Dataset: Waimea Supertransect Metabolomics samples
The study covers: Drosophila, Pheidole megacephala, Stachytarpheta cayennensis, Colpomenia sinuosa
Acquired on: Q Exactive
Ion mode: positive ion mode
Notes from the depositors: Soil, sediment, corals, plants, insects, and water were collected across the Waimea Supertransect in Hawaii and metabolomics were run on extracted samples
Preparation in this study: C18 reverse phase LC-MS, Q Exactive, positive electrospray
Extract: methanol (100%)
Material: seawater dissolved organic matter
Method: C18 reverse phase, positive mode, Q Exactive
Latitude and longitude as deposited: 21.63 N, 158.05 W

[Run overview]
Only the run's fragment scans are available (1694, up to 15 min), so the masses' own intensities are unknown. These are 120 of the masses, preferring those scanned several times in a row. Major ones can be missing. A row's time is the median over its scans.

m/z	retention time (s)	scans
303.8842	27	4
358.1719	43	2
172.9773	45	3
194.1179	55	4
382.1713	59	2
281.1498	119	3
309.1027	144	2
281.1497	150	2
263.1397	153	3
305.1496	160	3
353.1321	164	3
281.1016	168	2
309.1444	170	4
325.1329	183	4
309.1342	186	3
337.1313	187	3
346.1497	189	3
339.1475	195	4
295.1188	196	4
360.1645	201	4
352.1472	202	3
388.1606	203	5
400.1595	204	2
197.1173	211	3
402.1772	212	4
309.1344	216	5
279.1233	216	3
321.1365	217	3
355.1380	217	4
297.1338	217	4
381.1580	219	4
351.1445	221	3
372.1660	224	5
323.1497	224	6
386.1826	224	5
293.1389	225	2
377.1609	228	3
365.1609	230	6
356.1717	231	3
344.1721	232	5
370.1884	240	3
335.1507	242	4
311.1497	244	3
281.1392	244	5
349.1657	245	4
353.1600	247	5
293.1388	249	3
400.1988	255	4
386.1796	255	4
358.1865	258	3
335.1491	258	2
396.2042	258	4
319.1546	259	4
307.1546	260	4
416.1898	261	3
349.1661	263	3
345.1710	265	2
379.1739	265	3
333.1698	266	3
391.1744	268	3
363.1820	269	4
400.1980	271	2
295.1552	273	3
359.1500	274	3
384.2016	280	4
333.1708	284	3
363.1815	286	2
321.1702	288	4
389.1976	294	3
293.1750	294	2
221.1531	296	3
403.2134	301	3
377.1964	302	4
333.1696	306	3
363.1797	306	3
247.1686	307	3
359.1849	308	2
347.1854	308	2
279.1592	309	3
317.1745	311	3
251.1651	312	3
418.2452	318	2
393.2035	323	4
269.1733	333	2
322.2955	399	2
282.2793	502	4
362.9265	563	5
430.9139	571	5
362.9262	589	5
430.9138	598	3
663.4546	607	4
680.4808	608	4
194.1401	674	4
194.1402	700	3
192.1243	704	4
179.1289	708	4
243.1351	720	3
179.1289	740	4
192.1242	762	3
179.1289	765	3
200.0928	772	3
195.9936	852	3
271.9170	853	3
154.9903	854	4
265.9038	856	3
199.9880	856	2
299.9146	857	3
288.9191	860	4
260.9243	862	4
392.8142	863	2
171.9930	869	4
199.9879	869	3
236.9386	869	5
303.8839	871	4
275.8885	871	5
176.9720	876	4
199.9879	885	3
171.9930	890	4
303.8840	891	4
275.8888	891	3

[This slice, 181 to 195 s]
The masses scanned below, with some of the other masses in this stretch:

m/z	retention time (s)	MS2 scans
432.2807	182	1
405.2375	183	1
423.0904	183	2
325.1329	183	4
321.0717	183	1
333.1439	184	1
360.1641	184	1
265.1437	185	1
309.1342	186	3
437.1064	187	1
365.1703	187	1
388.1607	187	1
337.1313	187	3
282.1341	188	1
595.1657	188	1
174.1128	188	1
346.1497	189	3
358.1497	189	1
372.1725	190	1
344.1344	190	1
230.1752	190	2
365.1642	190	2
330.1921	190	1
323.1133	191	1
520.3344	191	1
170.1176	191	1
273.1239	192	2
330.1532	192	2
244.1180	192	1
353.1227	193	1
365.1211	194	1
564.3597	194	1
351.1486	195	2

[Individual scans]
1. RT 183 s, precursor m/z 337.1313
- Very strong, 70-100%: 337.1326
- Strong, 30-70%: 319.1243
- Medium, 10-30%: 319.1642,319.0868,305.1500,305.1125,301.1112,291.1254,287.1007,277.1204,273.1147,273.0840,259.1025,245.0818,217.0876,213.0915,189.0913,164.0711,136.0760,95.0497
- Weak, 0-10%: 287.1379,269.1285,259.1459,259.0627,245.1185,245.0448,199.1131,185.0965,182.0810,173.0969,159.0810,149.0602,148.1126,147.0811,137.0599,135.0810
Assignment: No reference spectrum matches. No formula scored well. Mass differences fit 2 H2O to 301.1112. Fragments with one fitting formula: 148.1126 C10H14N+, 95.0497 C6H7O+.

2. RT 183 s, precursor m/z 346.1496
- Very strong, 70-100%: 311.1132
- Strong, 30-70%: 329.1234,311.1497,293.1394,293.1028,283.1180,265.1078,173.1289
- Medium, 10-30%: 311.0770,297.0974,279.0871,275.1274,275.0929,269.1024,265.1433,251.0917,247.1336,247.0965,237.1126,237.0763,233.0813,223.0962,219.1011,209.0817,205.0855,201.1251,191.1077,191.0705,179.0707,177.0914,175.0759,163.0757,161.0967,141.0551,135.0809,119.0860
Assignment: Likely formula C15H20O8 ([M+NH4]+, ion C15H24NO8+).
Peak formulas, by exact mass:
  119.0860 = C9H11+
  135.0809 = C9H11O+
  141.0551 = C7H9O3+
  161.0967 = C11H13O+ (loss of C4H11NO7)
  163.0757 = C10H11O2+ (loss of C5H13NO6)
  175.0759 = C11H11O2+
  177.0914 = C11H13O2+ (loss of C4H11NO6)
  179.0707 = C10H11O3+ (loss of C5H13NO5)
  191.1077 = C12H15O2+ (loss of C3H9NO6)
  209.0817 = C11H13O4+ (loss of C4H11NO4)
  223.0962 = C12H15O4+ (loss of C3H9NO4)
  233.0813 = C13H13O4+
  237.0763 = C12H13O5+
  237.1126 = C13H17O4+ (loss of C2H7NO4)
  247.0965 = C14H15O4+
  251.0917 = C13H15O5+
  265.1078 = C14H17O5+
  269.1024 = C13H17O6+ (loss of C2H7NO2)
  275.0929 = C15H15O5+
  279.0871 = C14H15O6+
  283.1180 = C14H19O6+ (loss of CH5NO2)
  293.1028 = C15H17O6+ (loss of 2 H2O + NH3)
  297.0974 = C14H17O7+
  311.1132 = C15H19O7+ (loss of H2O + NH3)
  329.1234 = C15H21O8+ (loss of NH3)

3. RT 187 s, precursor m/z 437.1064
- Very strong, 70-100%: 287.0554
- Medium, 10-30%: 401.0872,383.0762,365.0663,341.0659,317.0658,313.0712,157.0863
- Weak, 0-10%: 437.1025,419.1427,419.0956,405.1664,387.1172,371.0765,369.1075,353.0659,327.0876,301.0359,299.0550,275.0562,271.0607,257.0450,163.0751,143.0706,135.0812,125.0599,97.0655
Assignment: Likely formula C20H20O11 ([M+H]+, ion C20H21O11+). Likely class: Benzopyrans.
Peak formulas, by exact mass:
  125.0599 = C7H9O2+
  157.0863 = C8H13O3+
  163.0751 = C10H11O2+
  257.0450 = C14H9O5+ (loss of C6H12O6)
  287.0554 = C15H11O6+ (loss of C5H10O5)
  299.0550 = C16H11O6+ (loss of C4H10O5)
  313.0712 = C17H13O6+ (loss of C3H8O5)
  317.0658 = C16H13O7+ (loss of C4H8O4)
  327.0876 = C18H15O6+ (loss of C2H6O5)
  341.0659 = C18H13O7+
  353.0659 = C19H13O7+
  365.0663 = C20H13O7+
  371.0765 = C19H15O8+
  383.0762 = C20H15O8+ (loss of 3 H2O)
  401.0872 = C20H17O9+ (loss of 2 H2O)
Possible structures for C20H20O11 [M+H]+ (probability):
  Irisxanthone, COc1c(O)ccc2c(=O)c3c(O)c(C4OC(CO)C(O)C(O)C4O)c(O)cc3oc12 20%
  7-O-Methylmangiferin, COc1cc2c(=O)c3c(O)c(C4OC(CO)C(O)C(O)C4O)c(O)cc3oc2cc1O 9%
  Homomangiferin, COc1cc2oc3cc(O)c(O)cc3c(=O)c2c(O)c1C1OC(CO)C(O)C(O)C1O 4%
  none of these 67%

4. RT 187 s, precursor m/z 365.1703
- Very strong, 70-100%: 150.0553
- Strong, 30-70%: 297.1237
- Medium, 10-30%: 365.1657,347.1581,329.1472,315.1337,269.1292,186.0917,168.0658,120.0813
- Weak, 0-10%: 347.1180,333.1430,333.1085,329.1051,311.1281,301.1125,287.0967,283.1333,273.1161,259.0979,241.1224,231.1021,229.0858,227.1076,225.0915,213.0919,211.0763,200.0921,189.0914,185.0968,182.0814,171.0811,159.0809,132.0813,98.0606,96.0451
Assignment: Ion formula probably C18H25N2O6+.
Peak formulas, by exact mass:
  96.0451 = C5H6NO+
  120.0813 = C8H10N+
  132.0813 = C9H10N+
  150.0553 = C8H8NO2+
  168.0658 = C8H10NO3+ (loss of C10H15NO3)
  182.0814 = C9H12NO3+ (loss of C9H13NO3)
  186.0917 = C12H12NO+ (loss of C6H13NO5)
  189.0914 = C12H13O2+ (loss of C6H12N2O4)
  200.0921 = C9H14NO4+ (loss of C9H11NO2)
  213.0919 = C14H13O2+ (loss of C4H12N2O4)
  227.1076 = C15H15O2+ (loss of C3H10N2O4)
  229.0858 = C14H13O3+ (loss of C4H12N2O3)
  231.1021 = C14H15O3+ (loss of C4H10N2O3)
  241.1224 = C16H17O2+ (loss of C2H8N2O4)
  269.1292 = C16H17N2O2+
  297.1237 = C17H17N2O3+
  315.1337 = C17H19N2O4+

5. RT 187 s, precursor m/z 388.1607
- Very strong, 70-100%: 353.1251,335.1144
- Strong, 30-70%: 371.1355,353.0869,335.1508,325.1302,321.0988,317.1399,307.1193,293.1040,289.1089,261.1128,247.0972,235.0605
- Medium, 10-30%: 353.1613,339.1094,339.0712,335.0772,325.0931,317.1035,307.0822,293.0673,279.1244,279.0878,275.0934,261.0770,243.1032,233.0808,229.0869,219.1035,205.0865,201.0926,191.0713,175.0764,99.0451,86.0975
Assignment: Composition C17H26NO9+; not identified further. Likely class: Prenol lipids.
Peak formulas, by exact mass:
  99.0451 = C5H7O2+
  175.0764 = C11H11O2+
  191.0713 = C11H11O3+ (loss of C6H15NO6)
  201.0926 = C13H13O2+
  205.0865 = C12H13O3+ (loss of C5H13NO6)
  219.1035 = C13H15O3+ (loss of C4H11NO6)
  229.0869 = C14H13O3+
  243.1032 = C15H15O3+
  247.0972 = C14H15O4+
  261.0770 = C14H13O5+
  261.1128 = C15H17O4+
  275.0934 = C15H15O5+
  279.0878 = C14H15O6+
  279.1244 = C15H19O5+ (loss of C2H7NO4)
  289.1089 = C16H17O5+
  293.0673 = C14H13O7+
  293.1040 = C15H17O6+
  307.0822 = C15H15O7+
  307.1193 = C16H19O6+
  317.1035 = C17H17O6+
  321.0988 = C16H17O7+
  325.0931 = C15H17O8+
  325.1302 = C16H21O7+ (loss of CH5NO2)
  335.1144 = C17H19O7+ (loss of 2 H2O + NH3)
  339.1094 = C16H19O8+
  353.1251 = C17H21O8+ (loss of H2O + NH3)
  371.1355 = C17H23O9+ (loss of NH3)

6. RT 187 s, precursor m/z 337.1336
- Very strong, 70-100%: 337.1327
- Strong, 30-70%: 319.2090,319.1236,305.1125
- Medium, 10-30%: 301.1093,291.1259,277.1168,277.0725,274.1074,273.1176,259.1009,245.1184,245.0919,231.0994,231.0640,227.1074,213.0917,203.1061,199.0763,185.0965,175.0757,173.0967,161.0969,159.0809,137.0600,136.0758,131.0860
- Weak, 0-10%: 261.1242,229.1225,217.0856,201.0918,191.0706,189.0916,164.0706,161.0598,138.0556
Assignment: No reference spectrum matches. No formula scored well. Mass differences fit H2O to 319.1236, CH2O2 + H2O to 273.1176. Fragments with one fitting formula: 138.0556 C7H8NO2+, 131.0860 C10H11+.

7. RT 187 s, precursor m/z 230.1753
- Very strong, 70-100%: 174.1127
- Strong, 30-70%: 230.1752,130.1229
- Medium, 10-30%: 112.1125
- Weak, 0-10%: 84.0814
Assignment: [M+H]+ of C12H23NO3, probably Icaridin, CCC(C)OC(=O)N1CCCCC1CCO. Likely class: Piperidines.
Peak formulas, by exact mass:
  112.1125 = C7H14N+ (loss of C5H10O3)
  130.1229 = C7H16NO+ from *N1CCCCC1CCO
  174.1127 = C8H16NO3+ from *OC(=O)N1CCCCC1CCO
  230.1752 = C12H24NO3+ precursor
Possible structures for C12H23NO3 [M+H]+ (probability):
  Icaridin, CCC(C)OC(=O)N1CCCCC1CCO 81%
  none of these 19%

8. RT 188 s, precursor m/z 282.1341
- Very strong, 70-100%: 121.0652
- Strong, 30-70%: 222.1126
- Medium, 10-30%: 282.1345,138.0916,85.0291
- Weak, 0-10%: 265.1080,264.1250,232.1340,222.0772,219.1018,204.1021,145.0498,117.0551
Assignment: Composition C14H20NO5+; not identified further. Likely class: Phenols.
Peak formulas, by exact mass:
  85.0291 = C4H5O2+ (loss of C10H15NO3)
  117.0551 = C5H9O3+ (loss of C9H11NO2)
  121.0652 = C8H9O+ (loss of C6H11NO4)
  138.0916 = C8H12NO+ (loss of C6H8O4)
  145.0498 = C6H9O4+ (loss of C8H11NO)
  204.1021 = C12H14NO2+ (loss of C2H6O3)
  219.1018 = C13H15O3+ (loss of CH5NO2)
  222.1126 = C12H16NO3+ (loss of C2H4O2)
  282.1345 = C14H20NO5+ precursor

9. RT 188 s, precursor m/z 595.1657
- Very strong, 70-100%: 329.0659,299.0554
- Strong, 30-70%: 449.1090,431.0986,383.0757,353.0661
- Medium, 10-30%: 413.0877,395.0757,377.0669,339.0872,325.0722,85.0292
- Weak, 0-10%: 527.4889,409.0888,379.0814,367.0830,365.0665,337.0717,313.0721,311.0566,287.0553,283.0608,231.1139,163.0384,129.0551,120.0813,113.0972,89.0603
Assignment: Composition C27H31O15+; not identified further.
Peak formulas, by exact mass:
  85.0292 = C4H5O2+
  89.0603 = C4H9O2+
  283.0608 = C16H11O5+
  287.0553 = C15H11O6+
  299.0554 = C16H11O6+
  311.0566 = C17H11O6+
  313.0721 = C17H13O6+
  325.0722 = C18H13O6+
  329.0659 = C17H13O7+
  337.0717 = C19H13O6+
  339.0872 = C19H15O6+
  353.0661 = C19H13O7+
  367.0830 = C20H15O7+
  383.0757 = C20H15O8+
  413.0877 = C21H17O9+ (loss of C6H14O6)
  431.0986 = C21H19O10+ (loss of C6H12O5)
  449.1090 = C21H21O11+ (loss of C6H10O4)

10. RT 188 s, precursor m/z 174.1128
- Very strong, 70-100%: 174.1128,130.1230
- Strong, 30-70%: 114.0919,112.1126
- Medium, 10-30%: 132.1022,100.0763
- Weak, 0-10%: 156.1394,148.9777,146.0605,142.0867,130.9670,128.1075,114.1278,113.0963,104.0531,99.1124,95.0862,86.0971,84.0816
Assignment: Composition C8H16NO3+; not identified further. May be an in-source fragment.
Peak formulas, by exact mass:
  84.0816 = C5H10N+ (loss of C3H6O3)
  86.0971 = C5H12N+ (loss of C3H4O3)
  95.0862 = C7H11+ (loss of CH5NO3)
  100.0763 = C5H10NO+ (loss of C3H6O2)
  112.1126 = C7H14N+ (loss of CH2O3)
  114.0919 = C6H12NO+ (loss of C2H4O2)
  128.1075 = C7H14NO+ (loss of CH2O2)
  130.1230 = C7H16NO+ (loss of CO2)
  132.1022 = C6H14NO2+ (loss of C2H2O)
  142.0867 = C7H12NO2+ (loss of CH4O)
  174.1128 = C8H16NO3+ precursor

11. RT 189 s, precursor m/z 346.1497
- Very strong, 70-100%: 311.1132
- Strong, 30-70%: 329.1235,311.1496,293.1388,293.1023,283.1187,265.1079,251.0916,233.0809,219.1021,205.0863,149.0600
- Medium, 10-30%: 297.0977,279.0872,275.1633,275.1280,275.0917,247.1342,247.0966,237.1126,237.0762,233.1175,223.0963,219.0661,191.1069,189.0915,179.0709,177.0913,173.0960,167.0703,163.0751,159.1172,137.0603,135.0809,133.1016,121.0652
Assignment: Likely formula C15H20O8 ([M+NH4]+, ion C15H24NO8+).
Peak formulas, by exact mass:
  121.0652 = C8H9O+
  133.1016 = C10H13+
  135.0809 = C9H11O+
  137.0603 = C8H9O2+
  149.0600 = C9H9O2+ (loss of C6H15NO6)
  159.1172 = C12H15+ (loss of C3H9NO8)
  163.0751 = C10H11O2+ (loss of C5H13NO6)
  167.0703 = C9H11O3+ (loss of C6H13NO5)
  173.0960 = C12H13O+
  177.0913 = C11H13O2+ (loss of C4H11NO6)
  179.0709 = C10H11O3+ (loss of C5H13NO5)
  189.0915 = C12H13O2+
  191.1069 = C12H15O2+ (loss of C3H9NO6)
  205.0863 = C12H13O3+
  219.0661 = C12H11O4+
  219.1021 = C13H15O3+
  223.0963 = C12H15O4+ (loss of C3H9NO4)
  233.0809 = C13H13O4+
  233.1175 = C14H17O3+
  237.0762 = C12H13O5+
  237.1126 = C13H17O4+ (loss of C2H7NO4)
  247.0966 = C14H15O4+
  251.0916 = C13H15O5+
  265.1079 = C14H17O5+
  275.0917 = C15H15O5+
  279.0872 = C14H15O6+
  283.1187 = C14H19O6+ (loss of CH5NO2)
  293.1023 = C15H17O6+ (loss of 2 H2O + NH3)
  297.0977 = C14H17O7+
  311.1132 = C15H19O7+ (loss of H2O + NH3)
  329.1235 = C15H21O8+ (loss of NH3)

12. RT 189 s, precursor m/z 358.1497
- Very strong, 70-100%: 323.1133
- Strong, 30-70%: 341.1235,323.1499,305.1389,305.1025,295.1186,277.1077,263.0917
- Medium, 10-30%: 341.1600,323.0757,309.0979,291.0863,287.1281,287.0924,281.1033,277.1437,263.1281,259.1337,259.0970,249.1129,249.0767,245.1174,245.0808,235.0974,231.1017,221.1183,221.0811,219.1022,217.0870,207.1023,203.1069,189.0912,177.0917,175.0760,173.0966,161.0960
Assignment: Likely formula C16H20O8 ([M+NH4]+, ion C16H24NO8+).
Peak formulas, by exact mass:
  161.0960 = C11H13O+ (loss of C5H11NO7)
  173.0966 = C12H13O+ (loss of C4H11NO7)
  175.0760 = C11H11O2+ (loss of C5H13NO6)
  177.0917 = C11H13O2+ (loss of C5H11NO6)
  189.0912 = C12H13O2+ (loss of C4H11NO6)
  203.1069 = C13H15O2+ (loss of C3H9NO6)
  207.1023 = C12H15O3+ (loss of C4H9NO5)
  217.0870 = C13H13O3+
  219.1022 = C13H15O3+ (loss of C3H9NO5)
  221.0811 = C12H13O4+ (loss of C4H11NO4)
  221.1183 = C13H17O3+ (loss of C3H7NO5)
  231.1017 = C14H15O3+
  235.0974 = C13H15O4+ (loss of C3H9NO4)
  245.0808 = C14H13O4+
  245.1174 = C15H17O3+
  249.0767 = C13H13O5+
  249.1129 = C14H17O4+ (loss of C2H7NO4)
  259.0970 = C15H15O4+
  263.0917 = C14H15O5+
  263.1281 = C15H19O4+ (loss of CH5NO4)
  277.1077 = C15H17O5+
  281.1033 = C14H17O6+ (loss of C2H7NO2)
  287.0924 = C16H15O5+
  291.0863 = C15H15O6+
  295.1186 = C15H19O6+ (loss of CH5NO2)
  305.1025 = C16H17O6+ (loss of 2 H2O + NH3)
  309.0979 = C15H17O7+
  323.1133 = C16H19O7+ (loss of H2O + NH3)
  341.1235 = C16H21O8+ (loss of NH3)

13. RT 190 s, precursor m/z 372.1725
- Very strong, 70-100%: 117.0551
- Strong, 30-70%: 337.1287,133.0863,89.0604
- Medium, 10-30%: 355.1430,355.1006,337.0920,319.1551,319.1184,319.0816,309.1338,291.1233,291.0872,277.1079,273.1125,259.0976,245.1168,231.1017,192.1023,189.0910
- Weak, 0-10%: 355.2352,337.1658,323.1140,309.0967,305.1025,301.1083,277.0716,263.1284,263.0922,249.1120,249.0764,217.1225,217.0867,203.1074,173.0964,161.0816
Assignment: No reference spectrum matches. No formula scored well. Fragments with one fitting formula: 117.0551 C5H9O3+, 89.0604 C4H9O2+.

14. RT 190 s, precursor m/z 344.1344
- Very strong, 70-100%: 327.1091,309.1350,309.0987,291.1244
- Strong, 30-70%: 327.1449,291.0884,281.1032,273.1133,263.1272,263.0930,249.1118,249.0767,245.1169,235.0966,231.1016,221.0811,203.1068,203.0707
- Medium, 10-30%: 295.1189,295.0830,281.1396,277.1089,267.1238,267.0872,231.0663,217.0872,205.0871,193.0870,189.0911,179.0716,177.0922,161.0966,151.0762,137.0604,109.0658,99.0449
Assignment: Likely metal adduct ion.

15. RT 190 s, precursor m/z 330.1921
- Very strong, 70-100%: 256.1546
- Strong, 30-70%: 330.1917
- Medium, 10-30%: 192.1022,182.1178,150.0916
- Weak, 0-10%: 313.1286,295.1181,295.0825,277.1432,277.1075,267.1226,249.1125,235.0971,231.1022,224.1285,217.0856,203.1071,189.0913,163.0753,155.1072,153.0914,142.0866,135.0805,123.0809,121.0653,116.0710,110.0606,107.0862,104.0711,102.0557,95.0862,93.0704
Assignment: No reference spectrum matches. Candidate ion formulas, none certain: C16H28NO6+ 0.59. Under C16H28NO6+: assigned product ions: 256.1546 C13H22NO4+, 249.1125 C14H17O4+, 224.1285 C12H18NO3+, 182.1178 C10H16NO2+, 150.0916 C9H12NO+, 123.0809 C8H11O+, 121.0653 C8H9O+, 93.0704 C7H9+.

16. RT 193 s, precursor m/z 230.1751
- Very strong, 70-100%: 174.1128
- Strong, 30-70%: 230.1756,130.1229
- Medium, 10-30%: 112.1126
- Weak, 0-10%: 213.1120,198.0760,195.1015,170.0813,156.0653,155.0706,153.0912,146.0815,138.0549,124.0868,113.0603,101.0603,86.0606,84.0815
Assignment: [M+H]+ of C12H23NO3, probably Icaridin, CCC(C)OC(=O)N1CCCCC1CCO.
Peak formulas, by exact mass:
  112.1126 = C7H14N+ (loss of C5H10O3)
  130.1229 = C7H16NO+ from *N1CCCCC1CCO
  146.0815 = C6H12NO3+ (loss of C6H12)
  153.0912 = C9H13O2+
  174.1128 = C8H16NO3+ from *OC(=O)N1CCCCC1CCO
  230.1756 = C12H24NO3+ precursor
Possible structures for C12H23NO3 [M+H]+ (probability):
  Icaridin, CCC(C)OC(=O)N1CCCCC1CCO 79%
  none of these 21%

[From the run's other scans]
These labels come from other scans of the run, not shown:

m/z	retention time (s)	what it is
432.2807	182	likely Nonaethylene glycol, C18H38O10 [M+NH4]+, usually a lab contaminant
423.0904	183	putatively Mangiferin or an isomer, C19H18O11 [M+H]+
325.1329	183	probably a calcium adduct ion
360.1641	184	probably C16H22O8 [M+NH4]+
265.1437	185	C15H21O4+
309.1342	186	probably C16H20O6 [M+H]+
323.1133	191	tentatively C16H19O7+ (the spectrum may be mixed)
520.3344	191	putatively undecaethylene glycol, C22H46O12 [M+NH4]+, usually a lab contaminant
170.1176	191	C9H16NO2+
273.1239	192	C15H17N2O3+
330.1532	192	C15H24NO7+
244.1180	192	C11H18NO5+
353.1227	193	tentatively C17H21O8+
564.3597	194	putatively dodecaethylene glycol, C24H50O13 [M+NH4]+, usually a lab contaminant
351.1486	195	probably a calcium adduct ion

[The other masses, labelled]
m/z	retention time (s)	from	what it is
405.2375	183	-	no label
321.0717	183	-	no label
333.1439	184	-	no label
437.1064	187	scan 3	probably C20H20O11 [M+H]+
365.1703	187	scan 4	tentatively C18H25N2O6+
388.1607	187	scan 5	C17H26NO9+
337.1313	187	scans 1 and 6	no label
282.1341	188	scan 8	C14H20NO5+
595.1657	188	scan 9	C27H31O15+
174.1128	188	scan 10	C8H16NO3+
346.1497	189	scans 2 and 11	probably C15H20O8 [M+NH4]+
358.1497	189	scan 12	probably C16H20O8 [M+NH4]+
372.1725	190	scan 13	no label
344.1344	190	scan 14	probably a metal adduct ion
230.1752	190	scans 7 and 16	likely Icaridin, C12H23NO3 [M+H]+
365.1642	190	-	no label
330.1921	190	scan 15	no label
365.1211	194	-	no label